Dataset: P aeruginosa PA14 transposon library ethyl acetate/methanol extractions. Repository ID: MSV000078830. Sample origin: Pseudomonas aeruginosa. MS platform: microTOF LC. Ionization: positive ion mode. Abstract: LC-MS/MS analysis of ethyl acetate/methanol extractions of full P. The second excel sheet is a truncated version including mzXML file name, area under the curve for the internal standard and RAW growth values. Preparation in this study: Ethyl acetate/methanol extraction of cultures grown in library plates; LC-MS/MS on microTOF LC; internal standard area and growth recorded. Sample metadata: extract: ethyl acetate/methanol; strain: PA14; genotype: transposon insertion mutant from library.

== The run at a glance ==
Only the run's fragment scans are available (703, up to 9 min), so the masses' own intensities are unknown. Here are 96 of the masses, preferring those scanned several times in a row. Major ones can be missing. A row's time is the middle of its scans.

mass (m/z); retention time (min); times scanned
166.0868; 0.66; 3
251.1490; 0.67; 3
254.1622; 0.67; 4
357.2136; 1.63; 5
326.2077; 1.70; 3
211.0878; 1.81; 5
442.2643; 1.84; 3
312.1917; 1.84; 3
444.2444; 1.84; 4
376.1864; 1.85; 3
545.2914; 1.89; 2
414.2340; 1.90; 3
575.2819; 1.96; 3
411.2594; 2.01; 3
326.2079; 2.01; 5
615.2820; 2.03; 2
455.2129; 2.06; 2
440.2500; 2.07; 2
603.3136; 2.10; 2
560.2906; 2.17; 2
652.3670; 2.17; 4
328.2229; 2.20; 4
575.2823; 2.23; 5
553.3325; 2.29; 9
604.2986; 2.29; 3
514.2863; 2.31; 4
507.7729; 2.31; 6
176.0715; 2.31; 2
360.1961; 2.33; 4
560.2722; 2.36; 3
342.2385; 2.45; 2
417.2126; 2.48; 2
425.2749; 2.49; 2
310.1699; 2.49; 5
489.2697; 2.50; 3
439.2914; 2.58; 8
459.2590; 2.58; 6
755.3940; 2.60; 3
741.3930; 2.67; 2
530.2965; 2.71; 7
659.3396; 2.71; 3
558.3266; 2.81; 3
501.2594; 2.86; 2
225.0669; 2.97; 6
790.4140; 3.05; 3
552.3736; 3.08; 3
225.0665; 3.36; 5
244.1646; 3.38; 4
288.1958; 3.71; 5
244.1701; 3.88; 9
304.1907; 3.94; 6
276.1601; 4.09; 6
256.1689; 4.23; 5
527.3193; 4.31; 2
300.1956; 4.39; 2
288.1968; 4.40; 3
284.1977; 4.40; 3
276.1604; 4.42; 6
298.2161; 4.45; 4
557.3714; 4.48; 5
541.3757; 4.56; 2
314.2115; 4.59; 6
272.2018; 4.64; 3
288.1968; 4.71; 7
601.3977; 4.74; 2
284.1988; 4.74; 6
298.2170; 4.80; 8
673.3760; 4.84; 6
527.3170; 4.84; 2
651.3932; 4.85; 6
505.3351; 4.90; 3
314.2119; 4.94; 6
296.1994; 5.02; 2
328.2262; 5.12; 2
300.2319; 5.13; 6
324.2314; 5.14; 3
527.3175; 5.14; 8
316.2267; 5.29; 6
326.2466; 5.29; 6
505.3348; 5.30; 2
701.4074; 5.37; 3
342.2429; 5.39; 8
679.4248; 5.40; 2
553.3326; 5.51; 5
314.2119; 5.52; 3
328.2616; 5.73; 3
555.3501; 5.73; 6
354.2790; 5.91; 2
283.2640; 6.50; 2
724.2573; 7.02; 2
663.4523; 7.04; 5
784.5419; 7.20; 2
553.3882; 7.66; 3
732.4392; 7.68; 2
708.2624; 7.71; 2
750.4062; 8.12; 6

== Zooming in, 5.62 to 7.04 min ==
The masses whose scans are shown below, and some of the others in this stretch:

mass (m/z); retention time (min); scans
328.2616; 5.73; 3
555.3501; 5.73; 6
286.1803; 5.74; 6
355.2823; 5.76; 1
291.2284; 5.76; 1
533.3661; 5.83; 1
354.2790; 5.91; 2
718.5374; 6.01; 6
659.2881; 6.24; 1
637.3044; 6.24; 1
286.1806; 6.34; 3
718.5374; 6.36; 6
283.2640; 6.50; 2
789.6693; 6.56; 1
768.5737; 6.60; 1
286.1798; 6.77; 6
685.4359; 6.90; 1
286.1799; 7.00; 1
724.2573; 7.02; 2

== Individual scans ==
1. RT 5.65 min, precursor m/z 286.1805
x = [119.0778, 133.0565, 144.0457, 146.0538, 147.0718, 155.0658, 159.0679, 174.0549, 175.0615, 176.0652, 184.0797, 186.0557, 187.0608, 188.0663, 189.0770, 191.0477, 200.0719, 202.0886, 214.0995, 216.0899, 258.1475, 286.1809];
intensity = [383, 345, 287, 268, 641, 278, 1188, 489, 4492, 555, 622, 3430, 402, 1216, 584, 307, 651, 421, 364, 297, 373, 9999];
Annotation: C18H24NO2+; most likely C18H23NO2 as [M+H]+. No structure assigned. (p = 0.91). Likely class: Quinolines and derivatives.
Peak assignments:
m/z 144.0457 C9H6NO+
m/z 174.0549 C10H8NO2+
m/z 186.0557 C11H8NO2+
m/z 200.0719 C12H10NO2+ loss of C6H14
m/z 202.0886 C12H12NO2+ loss of C6H12
m/z 258.1475 C16H20NO2+ loss of C2H4
m/z 286.1809 C18H24NO2+ (precursor)

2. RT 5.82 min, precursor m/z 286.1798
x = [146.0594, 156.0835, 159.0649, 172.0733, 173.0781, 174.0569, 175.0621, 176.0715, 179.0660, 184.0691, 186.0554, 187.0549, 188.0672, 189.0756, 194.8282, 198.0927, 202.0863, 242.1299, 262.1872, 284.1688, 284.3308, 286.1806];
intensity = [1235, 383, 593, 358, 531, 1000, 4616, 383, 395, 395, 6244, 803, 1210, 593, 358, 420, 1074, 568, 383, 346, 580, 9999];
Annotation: C18H24NO2+; most likely C18H23NO2 as [M+H]+. No structure assigned. (p = 0.92). Likely class: Quinolines and derivatives.
Peak assignments:
m/z 146.0594 C9H8NO+
m/z 174.0569 C10H8NO2+
m/z 176.0715 C10H10NO2+
m/z 186.0554 C11H8NO2+
m/z 198.0927 C13H12NO+ loss of C5H12O
m/z 202.0863 C12H12NO2+ loss of C6H12
m/z 286.1806 C18H24NO2+ (precursor)

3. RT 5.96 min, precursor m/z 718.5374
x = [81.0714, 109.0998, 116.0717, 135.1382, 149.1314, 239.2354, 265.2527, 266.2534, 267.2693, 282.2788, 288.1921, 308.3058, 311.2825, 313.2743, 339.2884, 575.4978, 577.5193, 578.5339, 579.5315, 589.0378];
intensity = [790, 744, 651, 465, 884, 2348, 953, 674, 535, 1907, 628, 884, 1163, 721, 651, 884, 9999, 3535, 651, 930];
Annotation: C39H77NO8P+; most likely C39H76NO8P as [M+H]+. No structure assigned. (p = 0.99). Likely class: Glycerophospholipids.
Peak assignments:
m/z 81.0714 C6H9+
m/z 109.0998 C8H13+
m/z 116.0717 C5H10NO2+
m/z 149.1314 C11H17+
m/z 239.2354 C16H31O+
m/z 265.2527 C18H33O+
m/z 267.2693 C18H35O+
m/z 282.2788 C18H36NO+
m/z 313.2743 C19H37O3+
m/z 339.2884 C21H39O3+
m/z 577.5193 C37H69O4+
m/z 578.5339 C33H73NO4P+

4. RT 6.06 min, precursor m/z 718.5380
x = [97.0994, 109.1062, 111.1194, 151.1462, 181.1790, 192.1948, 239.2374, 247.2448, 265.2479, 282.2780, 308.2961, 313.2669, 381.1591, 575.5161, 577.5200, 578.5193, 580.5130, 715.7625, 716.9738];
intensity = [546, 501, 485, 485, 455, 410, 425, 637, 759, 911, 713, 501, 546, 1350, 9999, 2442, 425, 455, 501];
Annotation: The ion is C39H77NO8P+. (p = 1.00). Likely class: Glycerophospholipids.
Peak assignments:
m/z 97.0994 C7H13+
m/z 239.2374 C16H31O+
m/z 247.2448 C18H31+
m/z 282.2780 C18H36NO+
m/z 308.2961 C20H38NO+
m/z 575.5161 C34H72O4P+
m/z 577.5200 C37H69O4+
m/z 580.5130 C32H71NO5P+

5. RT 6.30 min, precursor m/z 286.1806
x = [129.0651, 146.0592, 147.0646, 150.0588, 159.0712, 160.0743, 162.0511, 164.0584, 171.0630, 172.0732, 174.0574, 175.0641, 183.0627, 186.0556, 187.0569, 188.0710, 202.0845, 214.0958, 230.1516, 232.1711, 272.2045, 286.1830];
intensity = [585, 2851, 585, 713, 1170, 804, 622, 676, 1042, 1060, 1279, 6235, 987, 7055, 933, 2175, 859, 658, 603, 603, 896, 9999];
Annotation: C18H24NO2+; most likely C18H23NO2 as [M+H]+. No structure assigned. (p = 0.90). Likely class: Quinolines and derivatives.
Peak assignments:
m/z 146.0592 C9H8NO+
m/z 160.0743 C10H10NO+
m/z 186.0556 C11H8NO2+
m/z 188.0710 C11H10NO2+ loss of C7H14
m/z 202.0845 C12H12NO2+ loss of C6H12
m/z 230.1516 C15H20NO+ loss of C3H4O
m/z 232.1711 C15H22NO+ loss of C3H2O
m/z 286.1830 C18H24NO2+ (precursor)

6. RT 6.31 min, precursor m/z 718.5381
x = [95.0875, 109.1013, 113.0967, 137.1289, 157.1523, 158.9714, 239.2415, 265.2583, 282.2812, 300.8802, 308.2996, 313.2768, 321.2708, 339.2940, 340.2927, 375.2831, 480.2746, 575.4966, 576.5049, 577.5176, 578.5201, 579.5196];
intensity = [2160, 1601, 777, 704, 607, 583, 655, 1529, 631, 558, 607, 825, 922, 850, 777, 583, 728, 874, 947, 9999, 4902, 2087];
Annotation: The ion is C39H77NO8P+. (p = 0.96). Likely class: Glycerophospholipids.
Peak assignments:
m/z 109.1013 C8H13+
m/z 113.0967 C7H13O+
m/z 282.2812 C18H36NO+
m/z 480.2746 C22H43NO8P+
m/z 577.5176 C37H69O4+

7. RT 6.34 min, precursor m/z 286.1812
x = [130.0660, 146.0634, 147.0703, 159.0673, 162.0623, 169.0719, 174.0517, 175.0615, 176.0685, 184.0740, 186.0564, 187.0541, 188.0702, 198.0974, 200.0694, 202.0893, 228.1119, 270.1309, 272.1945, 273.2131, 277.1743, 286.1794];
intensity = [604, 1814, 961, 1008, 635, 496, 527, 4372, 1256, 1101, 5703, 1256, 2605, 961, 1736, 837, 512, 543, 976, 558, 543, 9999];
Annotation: C18H24NO2+; most likely C18H23NO2 as [M+H]+. No structure assigned. (p = 0.90). Likely class: Quinolines and derivatives.
Peak assignments:
m/z 130.0660 C9H8N+
m/z 176.0685 C10H10NO2+
m/z 186.0564 C11H8NO2+
m/z 188.0702 C11H10NO2+ loss of C7H14
m/z 200.0694 C12H10NO2+ loss of C6H14
m/z 286.1794 C18H24NO2+ (precursor)

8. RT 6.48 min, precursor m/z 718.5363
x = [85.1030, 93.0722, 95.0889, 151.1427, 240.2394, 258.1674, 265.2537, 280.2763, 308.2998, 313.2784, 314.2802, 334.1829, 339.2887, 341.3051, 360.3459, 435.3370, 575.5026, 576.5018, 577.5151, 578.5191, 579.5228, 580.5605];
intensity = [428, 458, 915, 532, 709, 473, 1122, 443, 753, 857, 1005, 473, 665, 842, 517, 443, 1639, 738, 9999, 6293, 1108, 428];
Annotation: The ion is C39H77NO8P+. (p = 1.00). Likely class: Glycerophospholipids.
Peak assignments:
m/z 85.1030 C6H13+
m/z 258.1674 C13H24NO4+
m/z 265.2537 C18H33O+
m/z 339.2887 C21H39O3+
m/z 341.3051 C21H41O3+
m/z 360.3459 C21H46NO3+
m/z 575.5026 C37H67O4+
m/z 576.5018 C36H66NO4+
m/z 577.5151 C37H69O4+

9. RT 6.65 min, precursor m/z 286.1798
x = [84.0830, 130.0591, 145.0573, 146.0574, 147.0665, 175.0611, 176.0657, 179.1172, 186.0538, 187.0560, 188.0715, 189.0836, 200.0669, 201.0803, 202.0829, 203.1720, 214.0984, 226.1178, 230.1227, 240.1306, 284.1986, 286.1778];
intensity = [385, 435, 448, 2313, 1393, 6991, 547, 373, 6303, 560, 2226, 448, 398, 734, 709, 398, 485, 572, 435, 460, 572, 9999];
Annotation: C18H24NO2+; most likely C18H23NO2 as [M+H]+. No structure assigned. (p = 0.93). Likely class: Quinolines and derivatives.
Peak assignments:
m/z 186.0538 C11H8NO2+
m/z 188.0715 C11H10NO2+ loss of C7H14
m/z 286.1778 C18H24NO2+ (precursor)

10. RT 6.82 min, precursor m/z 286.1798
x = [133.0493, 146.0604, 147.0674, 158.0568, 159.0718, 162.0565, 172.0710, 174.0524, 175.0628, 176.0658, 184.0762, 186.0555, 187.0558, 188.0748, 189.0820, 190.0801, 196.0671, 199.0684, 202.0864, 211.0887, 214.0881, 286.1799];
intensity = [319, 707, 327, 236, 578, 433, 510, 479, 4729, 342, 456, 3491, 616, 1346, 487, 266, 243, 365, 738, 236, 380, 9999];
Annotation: C18H24NO2+; most likely C18H23NO2 as [M+H]+. No structure assigned. (p = 0.92). Likely class: Quinolines and derivatives.
Peak assignments:
m/z 146.0604 C9H8NO+
m/z 162.0565 C9H8NO2+
m/z 184.0762 C12H10NO+
m/z 186.0555 C11H8NO2+
m/z 202.0864 C12H12NO2+ loss of C6H12
m/z 214.0881 C13H12NO2+ loss of C5H12
m/z 286.1799 C18H24NO2+ (precursor)

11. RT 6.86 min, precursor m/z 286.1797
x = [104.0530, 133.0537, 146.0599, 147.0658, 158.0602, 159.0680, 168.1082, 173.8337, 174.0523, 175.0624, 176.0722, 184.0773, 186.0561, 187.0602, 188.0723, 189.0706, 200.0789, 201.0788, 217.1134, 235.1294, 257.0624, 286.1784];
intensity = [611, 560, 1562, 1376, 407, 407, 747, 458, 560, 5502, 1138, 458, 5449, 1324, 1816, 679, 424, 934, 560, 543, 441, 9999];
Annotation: C18H24NO2+; most likely C18H23NO2 as [M+H]+. No structure assigned. (p = 0.92). Likely class: Quinolines and derivatives.
Peak assignments:
m/z 146.0599 C9H8NO+
m/z 158.0602 C10H8NO+
m/z 176.0722 C10H10NO2+
m/z 184.0773 C12H10NO+
m/z 186.0561 C11H8NO2+
m/z 188.0723 C11H10NO2+ loss of C7H14
m/z 286.1784 C18H24NO2+ (precursor)

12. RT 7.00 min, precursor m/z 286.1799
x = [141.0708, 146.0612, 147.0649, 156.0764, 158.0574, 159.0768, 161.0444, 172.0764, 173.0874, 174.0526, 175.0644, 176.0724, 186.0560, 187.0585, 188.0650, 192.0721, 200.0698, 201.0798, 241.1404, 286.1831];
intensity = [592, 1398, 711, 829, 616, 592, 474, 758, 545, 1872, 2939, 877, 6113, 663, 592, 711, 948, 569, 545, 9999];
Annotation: C18H24NO2+; most likely C18H23NO2 as [M+H]+. No structure assigned. (p = 0.93). Likely class: Quinolines and derivatives.
Peak assignments:
m/z 141.0708 C11H9+
m/z 146.0612 C9H8NO+
m/z 172.0764 C11H10NO+
m/z 176.0724 C10H10NO2+
m/z 186.0560 C11H8NO2+
m/z 200.0698 C12H10NO2+ loss of C6H14
m/z 286.1831 C18H24NO2+ (precursor)

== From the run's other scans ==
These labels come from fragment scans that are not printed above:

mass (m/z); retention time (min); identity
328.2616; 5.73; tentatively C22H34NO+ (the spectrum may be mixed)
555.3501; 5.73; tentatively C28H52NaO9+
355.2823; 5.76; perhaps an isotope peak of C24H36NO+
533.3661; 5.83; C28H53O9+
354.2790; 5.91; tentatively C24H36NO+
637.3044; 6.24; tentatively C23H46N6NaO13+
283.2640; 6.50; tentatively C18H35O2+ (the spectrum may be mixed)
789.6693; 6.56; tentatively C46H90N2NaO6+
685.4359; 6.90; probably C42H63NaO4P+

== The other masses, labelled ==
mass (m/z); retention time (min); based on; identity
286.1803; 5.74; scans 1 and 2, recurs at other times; probably C18H23NO2 [M+H]+ (perhaps background, or a peak's tail)
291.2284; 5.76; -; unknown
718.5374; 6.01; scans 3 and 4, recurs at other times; probably C39H76NO8P [M+H]+ (perhaps background, or a peak's tail)
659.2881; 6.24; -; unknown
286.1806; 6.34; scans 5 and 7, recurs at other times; probably C18H23NO2 [M+H]+ (perhaps background, or a peak's tail)
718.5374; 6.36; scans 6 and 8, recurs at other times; C39H77NO8P+ (perhaps background, or a peak's tail)
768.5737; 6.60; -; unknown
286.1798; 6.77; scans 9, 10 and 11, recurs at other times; probably C18H23NO2 [M+H]+ (perhaps background, or a peak's tail)
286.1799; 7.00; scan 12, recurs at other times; probably C18H23NO2 [M+H]+ (perhaps background, or a peak's tail)
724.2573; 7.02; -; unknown